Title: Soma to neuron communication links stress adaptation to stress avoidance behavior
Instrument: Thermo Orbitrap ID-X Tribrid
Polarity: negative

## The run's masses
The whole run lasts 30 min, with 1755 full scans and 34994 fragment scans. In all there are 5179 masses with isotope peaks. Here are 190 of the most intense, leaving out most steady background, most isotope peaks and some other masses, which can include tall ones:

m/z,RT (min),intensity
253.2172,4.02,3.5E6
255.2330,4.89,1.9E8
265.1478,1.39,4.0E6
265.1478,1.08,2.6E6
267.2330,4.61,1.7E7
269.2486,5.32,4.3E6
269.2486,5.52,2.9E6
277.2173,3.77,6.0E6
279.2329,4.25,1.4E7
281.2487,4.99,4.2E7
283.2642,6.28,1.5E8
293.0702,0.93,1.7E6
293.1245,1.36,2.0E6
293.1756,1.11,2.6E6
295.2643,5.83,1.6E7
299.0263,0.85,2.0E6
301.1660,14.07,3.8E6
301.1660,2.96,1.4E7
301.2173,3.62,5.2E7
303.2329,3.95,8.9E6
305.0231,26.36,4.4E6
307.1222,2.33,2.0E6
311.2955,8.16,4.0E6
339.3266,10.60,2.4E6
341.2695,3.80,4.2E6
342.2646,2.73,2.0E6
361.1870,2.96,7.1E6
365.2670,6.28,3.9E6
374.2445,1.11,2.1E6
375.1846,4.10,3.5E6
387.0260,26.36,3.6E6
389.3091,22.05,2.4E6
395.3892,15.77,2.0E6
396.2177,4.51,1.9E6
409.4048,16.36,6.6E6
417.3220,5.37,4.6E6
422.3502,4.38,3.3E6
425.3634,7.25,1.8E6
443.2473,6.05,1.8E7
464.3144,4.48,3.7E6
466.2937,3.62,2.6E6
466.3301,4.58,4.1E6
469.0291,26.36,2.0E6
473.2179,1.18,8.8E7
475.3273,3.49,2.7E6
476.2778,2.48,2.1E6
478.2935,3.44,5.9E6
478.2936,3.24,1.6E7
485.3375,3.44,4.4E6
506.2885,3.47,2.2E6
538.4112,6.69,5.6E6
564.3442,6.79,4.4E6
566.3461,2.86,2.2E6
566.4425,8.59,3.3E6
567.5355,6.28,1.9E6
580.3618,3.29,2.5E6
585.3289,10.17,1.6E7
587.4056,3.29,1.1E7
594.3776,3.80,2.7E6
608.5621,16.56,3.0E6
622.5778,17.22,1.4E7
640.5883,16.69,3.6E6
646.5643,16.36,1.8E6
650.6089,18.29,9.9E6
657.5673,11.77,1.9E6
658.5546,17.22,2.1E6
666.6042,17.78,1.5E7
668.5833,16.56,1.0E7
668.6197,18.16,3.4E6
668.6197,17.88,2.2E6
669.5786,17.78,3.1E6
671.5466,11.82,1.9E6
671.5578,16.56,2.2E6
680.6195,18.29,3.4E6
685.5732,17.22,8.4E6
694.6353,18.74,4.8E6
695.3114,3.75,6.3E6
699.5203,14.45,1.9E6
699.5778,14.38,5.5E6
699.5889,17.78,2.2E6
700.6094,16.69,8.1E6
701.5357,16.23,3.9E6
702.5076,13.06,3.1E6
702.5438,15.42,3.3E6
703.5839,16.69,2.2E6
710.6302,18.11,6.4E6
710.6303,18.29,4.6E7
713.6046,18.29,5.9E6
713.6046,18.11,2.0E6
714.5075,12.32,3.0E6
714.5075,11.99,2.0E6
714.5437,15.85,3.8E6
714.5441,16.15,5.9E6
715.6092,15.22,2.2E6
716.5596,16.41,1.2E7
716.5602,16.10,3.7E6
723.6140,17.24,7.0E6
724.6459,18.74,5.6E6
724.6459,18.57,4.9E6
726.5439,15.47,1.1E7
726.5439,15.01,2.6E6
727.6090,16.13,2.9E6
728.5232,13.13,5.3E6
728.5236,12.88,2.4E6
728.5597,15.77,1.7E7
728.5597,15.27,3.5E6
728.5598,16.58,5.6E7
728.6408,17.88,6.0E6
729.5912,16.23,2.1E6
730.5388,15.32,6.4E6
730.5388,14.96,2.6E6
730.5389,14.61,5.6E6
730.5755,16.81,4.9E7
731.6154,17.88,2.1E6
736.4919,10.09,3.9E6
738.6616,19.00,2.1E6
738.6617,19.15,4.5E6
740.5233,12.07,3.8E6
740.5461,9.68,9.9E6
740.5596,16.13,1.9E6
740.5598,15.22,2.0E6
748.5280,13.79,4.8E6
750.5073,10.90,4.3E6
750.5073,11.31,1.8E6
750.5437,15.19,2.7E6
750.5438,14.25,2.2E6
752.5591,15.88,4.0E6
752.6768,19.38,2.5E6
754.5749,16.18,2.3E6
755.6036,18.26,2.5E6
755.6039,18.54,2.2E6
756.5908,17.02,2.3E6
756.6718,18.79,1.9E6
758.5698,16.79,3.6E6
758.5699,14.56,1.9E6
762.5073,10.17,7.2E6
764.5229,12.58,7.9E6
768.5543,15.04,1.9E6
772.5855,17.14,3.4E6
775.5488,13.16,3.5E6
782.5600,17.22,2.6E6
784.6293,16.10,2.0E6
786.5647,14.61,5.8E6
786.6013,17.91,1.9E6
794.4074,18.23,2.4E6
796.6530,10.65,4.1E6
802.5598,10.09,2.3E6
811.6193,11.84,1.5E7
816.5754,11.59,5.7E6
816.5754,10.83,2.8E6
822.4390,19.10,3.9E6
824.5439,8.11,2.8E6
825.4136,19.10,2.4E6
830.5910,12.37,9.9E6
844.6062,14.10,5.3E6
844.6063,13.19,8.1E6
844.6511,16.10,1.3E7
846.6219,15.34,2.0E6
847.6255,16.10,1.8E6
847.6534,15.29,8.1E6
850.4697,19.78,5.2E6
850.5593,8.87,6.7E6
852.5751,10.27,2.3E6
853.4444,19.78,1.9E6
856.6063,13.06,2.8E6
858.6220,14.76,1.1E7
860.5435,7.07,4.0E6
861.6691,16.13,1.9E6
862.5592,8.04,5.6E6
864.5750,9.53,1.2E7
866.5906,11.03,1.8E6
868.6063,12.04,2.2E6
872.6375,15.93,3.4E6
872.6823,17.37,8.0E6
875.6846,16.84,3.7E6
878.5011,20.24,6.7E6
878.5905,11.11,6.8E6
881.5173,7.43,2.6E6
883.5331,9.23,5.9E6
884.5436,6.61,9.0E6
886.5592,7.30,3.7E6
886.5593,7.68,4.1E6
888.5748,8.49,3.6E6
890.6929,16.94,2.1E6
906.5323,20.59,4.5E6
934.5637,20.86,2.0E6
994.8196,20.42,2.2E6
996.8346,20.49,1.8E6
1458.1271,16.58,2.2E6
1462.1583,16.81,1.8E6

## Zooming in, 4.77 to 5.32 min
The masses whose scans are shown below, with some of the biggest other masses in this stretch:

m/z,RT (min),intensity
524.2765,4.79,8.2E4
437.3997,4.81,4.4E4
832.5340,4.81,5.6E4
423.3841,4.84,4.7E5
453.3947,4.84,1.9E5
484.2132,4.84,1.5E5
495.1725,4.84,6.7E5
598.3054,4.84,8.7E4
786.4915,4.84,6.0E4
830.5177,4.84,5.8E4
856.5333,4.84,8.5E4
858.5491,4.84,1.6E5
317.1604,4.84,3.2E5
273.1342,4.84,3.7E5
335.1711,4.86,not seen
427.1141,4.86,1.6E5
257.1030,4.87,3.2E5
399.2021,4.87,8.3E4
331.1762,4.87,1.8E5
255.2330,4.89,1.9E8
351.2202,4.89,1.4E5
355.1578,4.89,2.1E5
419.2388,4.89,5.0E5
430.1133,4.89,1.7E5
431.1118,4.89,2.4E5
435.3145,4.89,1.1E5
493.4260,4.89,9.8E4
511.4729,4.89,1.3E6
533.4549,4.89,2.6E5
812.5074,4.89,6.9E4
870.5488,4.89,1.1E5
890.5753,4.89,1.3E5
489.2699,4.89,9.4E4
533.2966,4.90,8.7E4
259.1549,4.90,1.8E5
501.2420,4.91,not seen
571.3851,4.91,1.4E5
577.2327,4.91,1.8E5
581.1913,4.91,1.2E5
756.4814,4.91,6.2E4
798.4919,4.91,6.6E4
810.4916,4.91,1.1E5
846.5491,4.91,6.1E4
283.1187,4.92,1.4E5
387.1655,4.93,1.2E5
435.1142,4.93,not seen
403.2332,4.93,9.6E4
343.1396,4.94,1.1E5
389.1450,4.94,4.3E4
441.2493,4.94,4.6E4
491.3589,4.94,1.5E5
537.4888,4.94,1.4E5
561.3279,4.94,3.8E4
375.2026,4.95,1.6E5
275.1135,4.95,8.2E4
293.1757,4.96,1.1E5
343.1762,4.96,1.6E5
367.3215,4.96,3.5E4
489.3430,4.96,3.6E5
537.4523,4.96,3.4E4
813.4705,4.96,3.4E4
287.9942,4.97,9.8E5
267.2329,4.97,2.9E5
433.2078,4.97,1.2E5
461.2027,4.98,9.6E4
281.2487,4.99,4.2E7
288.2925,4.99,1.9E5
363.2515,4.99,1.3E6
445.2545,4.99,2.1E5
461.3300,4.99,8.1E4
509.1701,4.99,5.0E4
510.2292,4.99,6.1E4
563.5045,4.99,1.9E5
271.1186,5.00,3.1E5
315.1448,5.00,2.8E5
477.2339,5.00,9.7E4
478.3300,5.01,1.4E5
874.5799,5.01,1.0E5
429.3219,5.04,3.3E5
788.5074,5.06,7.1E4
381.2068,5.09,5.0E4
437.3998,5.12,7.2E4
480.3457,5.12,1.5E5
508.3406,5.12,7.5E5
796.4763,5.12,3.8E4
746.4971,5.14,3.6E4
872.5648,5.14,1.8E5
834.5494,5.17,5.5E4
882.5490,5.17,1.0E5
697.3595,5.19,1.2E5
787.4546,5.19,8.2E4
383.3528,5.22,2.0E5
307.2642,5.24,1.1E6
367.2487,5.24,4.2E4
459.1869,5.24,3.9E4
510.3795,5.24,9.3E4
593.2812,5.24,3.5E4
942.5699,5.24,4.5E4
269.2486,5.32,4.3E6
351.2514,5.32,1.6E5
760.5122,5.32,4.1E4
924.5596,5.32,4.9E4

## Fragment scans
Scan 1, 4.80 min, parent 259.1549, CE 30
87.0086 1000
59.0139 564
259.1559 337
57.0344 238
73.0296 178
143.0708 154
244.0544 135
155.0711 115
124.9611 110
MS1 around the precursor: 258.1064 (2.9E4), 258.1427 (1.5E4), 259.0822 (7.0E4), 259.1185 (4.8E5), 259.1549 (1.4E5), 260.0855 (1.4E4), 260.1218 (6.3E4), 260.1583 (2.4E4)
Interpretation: Composition C13H23O5-; not identified further.
Annotated peaks: 57.0344 C3H5O- | 59.0139 C2H3O2- | 73.0296 C3H5O2- loss of C10H18O3 | 87.0086 C3H3O3- loss of C10H20O2 | 143.0708 C7H11O3- loss of C6H12O2 | 155.0711 C8H11O3- loss of C5H12O2 | 259.1559 C13H23O5- (precursor)

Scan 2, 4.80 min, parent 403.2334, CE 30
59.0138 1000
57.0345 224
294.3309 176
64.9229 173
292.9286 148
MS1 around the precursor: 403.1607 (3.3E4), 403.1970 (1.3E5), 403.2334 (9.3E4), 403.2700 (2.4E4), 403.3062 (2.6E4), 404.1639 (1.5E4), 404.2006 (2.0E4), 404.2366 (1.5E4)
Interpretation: Composition C20H35O8-; not identified further.
Annotated peaks: 57.0345 C3H5O- | 59.0138 C2H3O2-

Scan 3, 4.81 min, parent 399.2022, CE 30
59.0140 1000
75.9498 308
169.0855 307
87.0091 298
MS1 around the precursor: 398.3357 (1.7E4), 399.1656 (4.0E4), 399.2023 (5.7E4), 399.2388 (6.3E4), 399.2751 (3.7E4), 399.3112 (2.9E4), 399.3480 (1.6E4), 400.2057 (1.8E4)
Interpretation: Composition C20H31O8-; not identified further.
Annotated peaks: 59.0140 C2H3O2- | 87.0091 C3H3O3-

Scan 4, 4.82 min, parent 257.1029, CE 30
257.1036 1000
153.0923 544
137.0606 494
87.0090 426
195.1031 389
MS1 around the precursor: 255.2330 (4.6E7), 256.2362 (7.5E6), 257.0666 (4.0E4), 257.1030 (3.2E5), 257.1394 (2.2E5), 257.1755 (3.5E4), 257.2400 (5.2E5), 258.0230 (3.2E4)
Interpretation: Composition C12H17O6-; not identified further.
Annotated peaks: 87.0090 C3H3O3- loss of C9H14O3 | 137.0606 C8H9O2- loss of C4H8O4 | 153.0923 C9H13O2- loss of C3H4O4 | 195.1031 C11H15O3- loss of CH2O3 | 257.1036 C12H17O6- (precursor)

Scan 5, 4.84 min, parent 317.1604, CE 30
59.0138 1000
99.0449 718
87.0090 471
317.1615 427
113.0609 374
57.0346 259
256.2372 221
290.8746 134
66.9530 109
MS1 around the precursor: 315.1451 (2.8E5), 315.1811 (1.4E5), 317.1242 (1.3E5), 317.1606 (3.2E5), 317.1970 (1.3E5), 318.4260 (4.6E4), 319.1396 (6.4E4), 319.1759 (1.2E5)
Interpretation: Composition C15H25O7-; not identified further.
Annotated peaks: 57.0346 C3H5O- | 59.0138 C2H3O2- | 87.0090 C3H3O3- | 99.0449 C5H7O2- | 113.0609 C6H9O2- | 317.1615 C15H25O7- (precursor)

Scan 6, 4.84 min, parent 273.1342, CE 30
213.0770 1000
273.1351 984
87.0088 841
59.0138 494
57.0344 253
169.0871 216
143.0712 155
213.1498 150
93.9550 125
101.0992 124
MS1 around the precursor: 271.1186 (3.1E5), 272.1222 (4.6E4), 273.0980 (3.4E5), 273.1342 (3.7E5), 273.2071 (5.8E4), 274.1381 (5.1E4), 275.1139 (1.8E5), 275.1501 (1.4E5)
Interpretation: Composition C13H21O6-; not identified further.
Annotated peaks: 57.0344 C3H5O- | 59.0138 C2H3O2- | 87.0088 C3H3O3- loss of C10H18O3 | 143.0712 C7H11O3- loss of C6H10O3 | 169.0871 C9H13O3- loss of C4H8O3 | 213.0770 C10H13O5- loss of C3H8O | 273.1351 C13H21O6- (precursor)

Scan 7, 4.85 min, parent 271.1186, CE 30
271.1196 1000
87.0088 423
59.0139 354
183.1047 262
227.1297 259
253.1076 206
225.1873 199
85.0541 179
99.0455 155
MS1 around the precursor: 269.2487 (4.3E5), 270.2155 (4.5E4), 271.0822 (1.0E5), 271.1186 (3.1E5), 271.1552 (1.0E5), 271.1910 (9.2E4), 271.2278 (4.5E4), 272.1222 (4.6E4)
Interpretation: Composition C13H19O6-; not identified further.
Annotated peaks: 59.0139 C2H3O2- | 87.0088 C3H3O3- loss of C10H16O3 | 99.0455 C5H7O2- loss of C8H12O4 | 227.1297 C12H19O4- loss of CO2 | 253.1076 C13H17O5- loss of H2O | 271.1196 C13H19O6- (precursor)

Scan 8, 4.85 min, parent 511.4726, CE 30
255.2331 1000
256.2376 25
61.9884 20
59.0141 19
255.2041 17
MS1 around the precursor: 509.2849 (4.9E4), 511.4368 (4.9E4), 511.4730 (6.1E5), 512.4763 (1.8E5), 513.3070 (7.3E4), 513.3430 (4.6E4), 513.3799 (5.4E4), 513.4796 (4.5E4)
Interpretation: Composition C32H63O4-; not identified further.
Annotated peaks: 255.2331 C16H31O2-

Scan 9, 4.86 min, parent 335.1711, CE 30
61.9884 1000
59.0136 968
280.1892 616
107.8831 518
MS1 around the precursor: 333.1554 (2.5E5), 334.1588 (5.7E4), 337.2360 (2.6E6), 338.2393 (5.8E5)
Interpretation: Tentative composition C15H27O8-. This ion alone may not settle the call. Much of the strong signal is not assigned to this ion.

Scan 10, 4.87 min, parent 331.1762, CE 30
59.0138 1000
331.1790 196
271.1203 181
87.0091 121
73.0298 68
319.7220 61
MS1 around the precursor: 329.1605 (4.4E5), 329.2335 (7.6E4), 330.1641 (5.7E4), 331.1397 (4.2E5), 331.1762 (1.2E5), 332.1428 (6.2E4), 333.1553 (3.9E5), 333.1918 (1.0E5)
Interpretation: Composition C16H27O7-; not identified further.
Annotated peaks: 59.0138 C2H3O2- | 73.0298 C3H5O2- | 87.0091 C3H3O3- | 331.1790 C16H27O7- (precursor)

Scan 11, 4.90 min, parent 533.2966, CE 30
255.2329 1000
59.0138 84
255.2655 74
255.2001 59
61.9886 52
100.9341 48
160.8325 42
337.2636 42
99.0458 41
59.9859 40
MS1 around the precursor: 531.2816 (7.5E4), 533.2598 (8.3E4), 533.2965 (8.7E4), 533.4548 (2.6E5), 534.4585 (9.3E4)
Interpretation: Composition C26H45O11-; not identified further.
Annotated peaks: 59.0138 C2H3O2- | 99.0458 C5H7O2- | 255.2329 C16H31O2-

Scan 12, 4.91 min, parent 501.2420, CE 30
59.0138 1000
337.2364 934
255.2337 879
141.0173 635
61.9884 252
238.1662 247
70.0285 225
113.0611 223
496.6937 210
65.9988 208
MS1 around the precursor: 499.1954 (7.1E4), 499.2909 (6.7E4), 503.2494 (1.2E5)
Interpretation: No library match. No formula scored well.

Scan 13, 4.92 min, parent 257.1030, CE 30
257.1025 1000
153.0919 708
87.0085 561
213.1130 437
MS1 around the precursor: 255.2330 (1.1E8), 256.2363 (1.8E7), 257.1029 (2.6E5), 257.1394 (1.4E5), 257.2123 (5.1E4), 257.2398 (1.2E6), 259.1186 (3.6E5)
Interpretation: C12H17O6-; most likely C12H18O6 as [M-H]-. No structure assigned. The spectrum may be mixed.
Annotated peaks: 87.0085 C3H3O3- loss of C9H14O3 | 153.0919 C9H13O2- loss of C3H4O4 | 213.1130 C11H17O4- loss of CO2 | 257.1025 C12H17O6- (precursor)

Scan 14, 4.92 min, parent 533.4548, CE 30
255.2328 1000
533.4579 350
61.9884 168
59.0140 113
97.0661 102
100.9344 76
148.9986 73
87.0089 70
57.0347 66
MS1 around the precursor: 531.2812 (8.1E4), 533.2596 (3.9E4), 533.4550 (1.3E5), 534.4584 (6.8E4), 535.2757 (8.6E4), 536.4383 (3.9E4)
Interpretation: Composition C32H62NaO4-; not identified further. This ion alone may not settle the call.
Annotated peaks: 57.0347 C3H5O- | 59.0140 C2H3O2- | 87.0089 C3H3O3- | 97.0661 C6H9O- | 255.2328 C16H31O2- | 533.4579 C32H62NaO4- (precursor)

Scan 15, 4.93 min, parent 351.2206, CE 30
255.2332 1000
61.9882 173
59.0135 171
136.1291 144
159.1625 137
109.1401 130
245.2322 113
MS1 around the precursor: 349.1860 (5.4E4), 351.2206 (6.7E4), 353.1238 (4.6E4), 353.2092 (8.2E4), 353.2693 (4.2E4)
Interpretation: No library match. Formula candidates: C17H35O5S- 0.20.

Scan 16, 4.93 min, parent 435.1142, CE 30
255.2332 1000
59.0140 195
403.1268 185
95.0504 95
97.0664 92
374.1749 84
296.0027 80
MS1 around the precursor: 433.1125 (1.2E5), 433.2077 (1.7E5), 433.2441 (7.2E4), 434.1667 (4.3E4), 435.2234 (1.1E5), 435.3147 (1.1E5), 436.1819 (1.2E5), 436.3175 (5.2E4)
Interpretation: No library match. No formula scored well.

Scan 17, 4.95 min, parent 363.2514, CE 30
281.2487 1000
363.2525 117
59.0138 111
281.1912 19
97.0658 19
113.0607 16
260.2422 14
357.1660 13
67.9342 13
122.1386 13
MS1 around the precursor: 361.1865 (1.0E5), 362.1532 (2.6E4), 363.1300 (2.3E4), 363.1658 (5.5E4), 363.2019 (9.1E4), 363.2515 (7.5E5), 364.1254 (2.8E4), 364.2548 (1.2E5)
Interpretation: Composition C20H36NaO4-; not identified further. This ion alone may not settle the call.
Annotated peaks: 59.0138 C2H3O2- | 281.2487 C18H33O2- loss of C2H3NaO2 | 363.2525 C20H36NaO4- (precursor)

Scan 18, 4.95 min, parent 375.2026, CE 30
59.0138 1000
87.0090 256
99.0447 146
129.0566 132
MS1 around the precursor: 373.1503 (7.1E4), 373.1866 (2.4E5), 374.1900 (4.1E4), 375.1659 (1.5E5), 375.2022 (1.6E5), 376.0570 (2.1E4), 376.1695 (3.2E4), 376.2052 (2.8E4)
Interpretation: Composition C18H31O8-; not identified further.
Annotated peaks: 59.0138 C2H3O2- | 87.0090 C3H3O3- | 99.0447 C5H7O2- | 129.0566 C6H9O3-

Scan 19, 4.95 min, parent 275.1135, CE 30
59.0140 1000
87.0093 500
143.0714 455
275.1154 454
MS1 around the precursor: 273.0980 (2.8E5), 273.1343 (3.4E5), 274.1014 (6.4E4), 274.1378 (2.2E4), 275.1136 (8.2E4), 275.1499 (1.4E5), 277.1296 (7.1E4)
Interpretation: Tentative composition C12H19O7-. The spectrum may be mixed.
Annotated peaks: 59.0140 C2H3O2- | 87.0093 C3H3O3- loss of C9H16O4 | 143.0714 C7H11O3- loss of C5H8O4 | 275.1154 C12H19O7- (precursor)

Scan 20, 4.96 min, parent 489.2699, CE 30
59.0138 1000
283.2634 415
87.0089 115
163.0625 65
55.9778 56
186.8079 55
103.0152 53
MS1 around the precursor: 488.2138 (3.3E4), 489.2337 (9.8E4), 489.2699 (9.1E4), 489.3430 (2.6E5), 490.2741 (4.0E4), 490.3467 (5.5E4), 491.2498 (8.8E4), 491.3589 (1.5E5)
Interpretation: Tentative composition C24H41O10-. This ion alone may not settle the call. The spectrum may be mixed.
Annotated peaks: 59.0138 C2H3O2- | 87.0089 C3H3O3- | 283.2634 C18H35O2-

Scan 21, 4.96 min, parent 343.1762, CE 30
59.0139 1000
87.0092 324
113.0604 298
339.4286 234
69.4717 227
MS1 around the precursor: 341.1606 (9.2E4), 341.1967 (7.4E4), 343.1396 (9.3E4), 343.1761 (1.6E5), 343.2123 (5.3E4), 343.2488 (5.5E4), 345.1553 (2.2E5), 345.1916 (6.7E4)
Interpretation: Composition C17H27O7-; not identified further. The spectrum may be mixed.
Annotated peaks: 59.0139 C2H3O2- | 87.0092 C3H3O3- | 113.0604 C6H9O2-

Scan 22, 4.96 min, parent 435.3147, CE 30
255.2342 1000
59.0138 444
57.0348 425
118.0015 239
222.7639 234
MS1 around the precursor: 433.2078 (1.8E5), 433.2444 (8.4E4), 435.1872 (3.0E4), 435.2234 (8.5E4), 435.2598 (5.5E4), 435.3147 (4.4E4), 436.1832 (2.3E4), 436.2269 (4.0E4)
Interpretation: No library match. No formula scored well. The spectrum may be mixed.

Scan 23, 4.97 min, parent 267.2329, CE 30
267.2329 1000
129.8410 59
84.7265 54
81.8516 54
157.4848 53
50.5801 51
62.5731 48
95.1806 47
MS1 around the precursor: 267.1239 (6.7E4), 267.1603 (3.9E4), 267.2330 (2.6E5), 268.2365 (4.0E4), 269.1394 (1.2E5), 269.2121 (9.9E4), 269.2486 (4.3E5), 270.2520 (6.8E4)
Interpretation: Tentative composition C17H31O2-. A better scan would help confirm this.

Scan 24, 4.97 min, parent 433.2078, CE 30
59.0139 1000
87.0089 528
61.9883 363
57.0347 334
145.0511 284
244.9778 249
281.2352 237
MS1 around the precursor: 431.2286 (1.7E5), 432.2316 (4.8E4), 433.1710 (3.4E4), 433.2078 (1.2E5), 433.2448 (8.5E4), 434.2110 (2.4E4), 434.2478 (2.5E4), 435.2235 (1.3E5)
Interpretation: Composition C20H33O10-; not identified further. A better scan would help confirm this. The spectrum may be mixed.
Annotated peaks: 57.0347 C3H5O- | 59.0139 C2H3O2- | 87.0089 C3H3O3- | 145.0511 C6H9O4-

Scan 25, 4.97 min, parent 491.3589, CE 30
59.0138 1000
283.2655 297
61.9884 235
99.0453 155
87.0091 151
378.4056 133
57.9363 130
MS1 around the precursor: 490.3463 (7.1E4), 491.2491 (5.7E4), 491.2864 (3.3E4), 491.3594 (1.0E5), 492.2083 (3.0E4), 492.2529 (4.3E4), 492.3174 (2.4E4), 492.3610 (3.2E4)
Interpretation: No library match. No formula scored well.

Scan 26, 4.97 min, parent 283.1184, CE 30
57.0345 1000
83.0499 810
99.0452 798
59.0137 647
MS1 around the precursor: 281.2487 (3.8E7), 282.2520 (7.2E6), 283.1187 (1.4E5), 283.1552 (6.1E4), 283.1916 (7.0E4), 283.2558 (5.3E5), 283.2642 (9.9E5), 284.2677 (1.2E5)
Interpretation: Composition C14H19O6-; not identified further.
Annotated peaks: 57.0345 C3H5O- | 59.0137 C2H3O2- | 83.0499 C5H7O- | 99.0452 C5H7O2- loss of C9H12O4

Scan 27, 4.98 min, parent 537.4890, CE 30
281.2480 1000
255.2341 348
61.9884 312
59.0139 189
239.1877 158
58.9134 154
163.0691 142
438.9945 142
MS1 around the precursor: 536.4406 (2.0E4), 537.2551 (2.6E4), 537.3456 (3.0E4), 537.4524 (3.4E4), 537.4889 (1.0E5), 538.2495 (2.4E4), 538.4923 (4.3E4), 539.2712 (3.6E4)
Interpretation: Tentative composition C34H65O4-. A better scan would help confirm this. The spectrum may be mixed.

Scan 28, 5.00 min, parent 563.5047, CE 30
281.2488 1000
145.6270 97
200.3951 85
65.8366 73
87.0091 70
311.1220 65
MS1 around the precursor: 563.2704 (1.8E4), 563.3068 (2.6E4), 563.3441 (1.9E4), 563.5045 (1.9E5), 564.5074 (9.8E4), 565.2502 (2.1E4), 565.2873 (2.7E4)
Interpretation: Composition C36H67O4-; not identified further.
Annotated peaks: 87.0091 C3H3O3- | 281.2488 C18H33O2-

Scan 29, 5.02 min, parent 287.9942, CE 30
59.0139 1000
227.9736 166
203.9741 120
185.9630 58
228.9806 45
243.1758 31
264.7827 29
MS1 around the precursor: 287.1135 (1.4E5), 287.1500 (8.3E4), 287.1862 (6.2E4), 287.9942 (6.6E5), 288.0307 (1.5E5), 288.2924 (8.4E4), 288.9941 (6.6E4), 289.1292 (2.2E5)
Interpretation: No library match. Formula candidates: C6H11NO8PS- 0.30. Neutral losses: C2H4O2 to 227.9736.

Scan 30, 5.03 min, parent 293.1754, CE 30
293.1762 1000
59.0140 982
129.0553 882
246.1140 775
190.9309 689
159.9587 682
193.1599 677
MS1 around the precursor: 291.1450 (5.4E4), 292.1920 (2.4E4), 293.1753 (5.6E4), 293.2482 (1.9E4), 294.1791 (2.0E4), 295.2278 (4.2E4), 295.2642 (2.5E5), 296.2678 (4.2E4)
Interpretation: Tentative composition C17H25O4-.
Annotated peaks: 59.0140 C2H3O2- | 129.0553 C6H9O3- loss of C11H16O | 193.1599 C13H21O- loss of C4H4O3 | 293.1762 C17H25O4- (precursor)

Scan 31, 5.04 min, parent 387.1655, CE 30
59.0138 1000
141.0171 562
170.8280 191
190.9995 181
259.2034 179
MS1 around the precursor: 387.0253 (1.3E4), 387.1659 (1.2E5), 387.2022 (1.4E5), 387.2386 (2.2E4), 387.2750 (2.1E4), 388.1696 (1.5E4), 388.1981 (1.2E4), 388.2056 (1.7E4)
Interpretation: Tentative composition C18H27O9-. The spectrum may be mixed.
Annotated peaks: 59.0138 C2H3O2-

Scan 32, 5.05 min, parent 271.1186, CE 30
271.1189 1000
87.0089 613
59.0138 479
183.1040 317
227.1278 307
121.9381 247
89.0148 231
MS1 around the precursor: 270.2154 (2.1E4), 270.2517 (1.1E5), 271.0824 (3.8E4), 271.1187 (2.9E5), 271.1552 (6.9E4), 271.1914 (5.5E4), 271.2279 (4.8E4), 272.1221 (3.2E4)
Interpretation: Composition C13H19O6-; not identified further. A better scan would help confirm this.

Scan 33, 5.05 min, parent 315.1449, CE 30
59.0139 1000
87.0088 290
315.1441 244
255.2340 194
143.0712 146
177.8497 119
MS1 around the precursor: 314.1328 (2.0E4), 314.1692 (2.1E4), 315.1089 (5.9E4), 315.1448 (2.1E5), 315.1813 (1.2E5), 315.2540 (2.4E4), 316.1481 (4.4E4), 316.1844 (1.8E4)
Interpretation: Tentative composition C15H23O7-. A better scan would help confirm this. The spectrum may be mixed.
Annotated peaks: 59.0139 C2H3O2- | 87.0088 C3H3O3- | 143.0712 C7H11O3- loss of C8H12O4 | 315.1441 C15H23O7- (precursor)

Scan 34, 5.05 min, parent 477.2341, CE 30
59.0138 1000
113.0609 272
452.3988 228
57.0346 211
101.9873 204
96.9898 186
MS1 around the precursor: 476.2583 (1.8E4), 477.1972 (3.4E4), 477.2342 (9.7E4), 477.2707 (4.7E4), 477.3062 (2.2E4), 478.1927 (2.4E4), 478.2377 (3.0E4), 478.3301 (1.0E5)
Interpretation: Tentative composition C22H37O11-. A better scan would help confirm this. The spectrum may be mixed.
Annotated peaks: 57.0346 C3H5O- | 59.0138 C2H3O2- | 113.0609 C6H9O2-

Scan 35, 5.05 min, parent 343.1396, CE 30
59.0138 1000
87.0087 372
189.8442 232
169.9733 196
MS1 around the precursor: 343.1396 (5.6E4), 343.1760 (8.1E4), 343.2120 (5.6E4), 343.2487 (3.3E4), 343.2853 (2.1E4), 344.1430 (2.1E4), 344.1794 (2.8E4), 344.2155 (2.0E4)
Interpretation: Tentative composition C16H23O8-. The spectrum may be mixed.
Annotated peaks: 59.0138 C2H3O2- | 87.0087 C3H3O3-

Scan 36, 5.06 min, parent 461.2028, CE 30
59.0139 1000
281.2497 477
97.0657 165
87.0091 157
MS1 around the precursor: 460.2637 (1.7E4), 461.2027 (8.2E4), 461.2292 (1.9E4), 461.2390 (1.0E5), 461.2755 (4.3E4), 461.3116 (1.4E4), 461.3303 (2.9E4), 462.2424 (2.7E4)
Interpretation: Tentative composition C21H33O11-. The spectrum may be mixed.
Annotated peaks: 59.0139 C2H3O2- | 87.0091 C3H3O3- | 97.0657 C6H9O-

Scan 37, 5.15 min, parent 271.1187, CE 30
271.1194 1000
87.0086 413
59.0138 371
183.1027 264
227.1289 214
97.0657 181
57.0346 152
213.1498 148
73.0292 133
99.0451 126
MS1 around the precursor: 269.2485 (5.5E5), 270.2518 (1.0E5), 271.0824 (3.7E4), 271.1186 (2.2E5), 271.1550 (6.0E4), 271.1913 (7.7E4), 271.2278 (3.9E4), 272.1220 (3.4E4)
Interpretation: Composition C13H19O6-; not identified further.
Annotated peaks: 57.0346 C3H5O- | 59.0138 C2H3O2- | 73.0292 C3H5O2- loss of C10H14O4 | 87.0086 C3H3O3- loss of C10H16O3 | 97.0657 C6H9O- loss of C7H10O5 | 99.0451 C5H7O2- loss of C8H12O4 | 183.1027 C10H15O3- loss of C3H4O3 | 227.1289 C12H19O4- loss of CO2 | 271.1194 C13H19O6- (precursor)

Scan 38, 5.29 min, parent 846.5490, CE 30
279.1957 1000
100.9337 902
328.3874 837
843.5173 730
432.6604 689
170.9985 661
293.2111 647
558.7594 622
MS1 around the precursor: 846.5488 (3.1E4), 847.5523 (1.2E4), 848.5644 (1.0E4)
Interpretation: Tentative composition C44H81NO12P-. Much of the strong signal is not assigned to this ion.

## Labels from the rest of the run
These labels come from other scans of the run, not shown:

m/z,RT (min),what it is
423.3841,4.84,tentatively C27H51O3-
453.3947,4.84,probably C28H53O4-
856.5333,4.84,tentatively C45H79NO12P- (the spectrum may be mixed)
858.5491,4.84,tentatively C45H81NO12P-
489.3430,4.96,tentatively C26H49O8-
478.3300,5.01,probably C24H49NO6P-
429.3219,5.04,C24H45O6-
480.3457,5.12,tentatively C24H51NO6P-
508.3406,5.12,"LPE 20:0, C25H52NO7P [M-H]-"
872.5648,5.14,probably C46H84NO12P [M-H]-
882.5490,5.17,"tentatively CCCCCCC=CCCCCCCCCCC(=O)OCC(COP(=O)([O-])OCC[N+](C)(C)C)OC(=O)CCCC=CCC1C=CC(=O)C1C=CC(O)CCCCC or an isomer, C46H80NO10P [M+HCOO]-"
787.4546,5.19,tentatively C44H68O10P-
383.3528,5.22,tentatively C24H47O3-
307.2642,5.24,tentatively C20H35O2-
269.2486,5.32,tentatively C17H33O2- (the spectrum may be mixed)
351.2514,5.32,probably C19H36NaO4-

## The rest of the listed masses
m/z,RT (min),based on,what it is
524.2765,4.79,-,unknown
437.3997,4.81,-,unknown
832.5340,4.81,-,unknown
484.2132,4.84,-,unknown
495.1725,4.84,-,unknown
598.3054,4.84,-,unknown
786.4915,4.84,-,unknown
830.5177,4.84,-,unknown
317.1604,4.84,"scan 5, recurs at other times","C15H25O7- (perhaps background, or a peak's tail)"
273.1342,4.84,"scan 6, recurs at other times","C13H21O6- (perhaps background, or a peak's tail)"
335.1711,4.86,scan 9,"tentatively C15H27O8- (the spectrum may be mixed) (not in the survey scan, so doubtful)"
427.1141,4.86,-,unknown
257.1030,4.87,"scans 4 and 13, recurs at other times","probably C12H18O6 [M-H]- (the spectrum may be mixed) (perhaps background, or a peak's tail)"
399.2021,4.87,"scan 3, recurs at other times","C20H31O8- (perhaps background, or a peak's tail)"
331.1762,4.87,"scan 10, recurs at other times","C16H27O7- (perhaps background, or a peak's tail)"
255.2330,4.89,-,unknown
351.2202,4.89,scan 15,unknown
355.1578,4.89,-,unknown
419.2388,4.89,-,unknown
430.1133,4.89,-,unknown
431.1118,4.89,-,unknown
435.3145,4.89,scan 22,unknown
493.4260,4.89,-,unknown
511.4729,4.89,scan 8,C32H63O4-
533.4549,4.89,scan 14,probably C32H62NaO4-
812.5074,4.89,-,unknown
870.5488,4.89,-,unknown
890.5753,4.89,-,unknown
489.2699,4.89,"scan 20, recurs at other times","tentatively C24H41O10- (the spectrum may be mixed) (perhaps background, or a peak's tail)"
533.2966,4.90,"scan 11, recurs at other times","C26H45O11- (perhaps background, or a peak's tail)"
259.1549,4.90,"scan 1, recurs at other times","C13H23O5- (perhaps background, or a peak's tail)"
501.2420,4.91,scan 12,unknown
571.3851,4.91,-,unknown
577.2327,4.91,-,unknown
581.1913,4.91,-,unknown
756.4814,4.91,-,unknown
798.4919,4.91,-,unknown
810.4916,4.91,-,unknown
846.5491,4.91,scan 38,tentatively C44H81NO12P- (the spectrum may be mixed)
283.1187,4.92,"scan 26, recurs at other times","C14H19O6- (perhaps background, or a peak's tail)"
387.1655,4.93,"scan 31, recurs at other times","tentatively C18H27O9- (the spectrum may be mixed) (perhaps background, or a peak's tail)"
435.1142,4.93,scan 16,unknown
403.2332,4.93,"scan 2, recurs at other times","C20H35O8- (perhaps background, or a peak's tail)"
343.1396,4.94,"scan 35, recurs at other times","tentatively C16H23O8- (the spectrum may be mixed) (perhaps background, or a peak's tail)"
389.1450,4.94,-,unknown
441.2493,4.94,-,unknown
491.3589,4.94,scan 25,unknown
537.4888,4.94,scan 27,tentatively C34H65O4- (the spectrum may be mixed)
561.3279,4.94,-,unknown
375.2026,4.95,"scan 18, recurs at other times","C18H31O8- (perhaps background, or a peak's tail)"
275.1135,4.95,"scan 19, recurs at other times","tentatively C12H19O7- (the spectrum may be mixed) (perhaps background, or a peak's tail)"
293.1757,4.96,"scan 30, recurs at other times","tentatively C17H25O4- (perhaps background, or a peak's tail)"
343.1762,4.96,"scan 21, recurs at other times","C17H27O7- (the spectrum may be mixed) (perhaps background, or a peak's tail)"
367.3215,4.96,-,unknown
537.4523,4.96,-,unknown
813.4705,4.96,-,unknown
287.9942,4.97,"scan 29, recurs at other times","unknown (perhaps background, or a peak's tail)"
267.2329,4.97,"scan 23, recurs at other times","tentatively C17H31O2- (perhaps background, or a peak's tail)"
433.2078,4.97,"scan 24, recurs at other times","probably C20H33O10- (the spectrum may be mixed) (perhaps background, or a peak's tail)"
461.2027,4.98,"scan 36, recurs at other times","tentatively C21H33O11- (the spectrum may be mixed) (perhaps background, or a peak's tail)"
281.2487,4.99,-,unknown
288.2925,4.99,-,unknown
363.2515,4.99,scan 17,probably C20H36NaO4-
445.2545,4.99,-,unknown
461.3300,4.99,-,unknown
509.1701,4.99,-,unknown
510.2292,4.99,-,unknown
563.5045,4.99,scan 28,C36H67O4-
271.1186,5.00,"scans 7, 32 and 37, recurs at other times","C13H19O6- (perhaps background, or a peak's tail)"
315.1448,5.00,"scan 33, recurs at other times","tentatively C15H23O7- (the spectrum may be mixed) (perhaps background, or a peak's tail)"
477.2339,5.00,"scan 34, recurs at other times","tentatively C22H37O11- (the spectrum may be mixed) (perhaps background, or a peak's tail)"
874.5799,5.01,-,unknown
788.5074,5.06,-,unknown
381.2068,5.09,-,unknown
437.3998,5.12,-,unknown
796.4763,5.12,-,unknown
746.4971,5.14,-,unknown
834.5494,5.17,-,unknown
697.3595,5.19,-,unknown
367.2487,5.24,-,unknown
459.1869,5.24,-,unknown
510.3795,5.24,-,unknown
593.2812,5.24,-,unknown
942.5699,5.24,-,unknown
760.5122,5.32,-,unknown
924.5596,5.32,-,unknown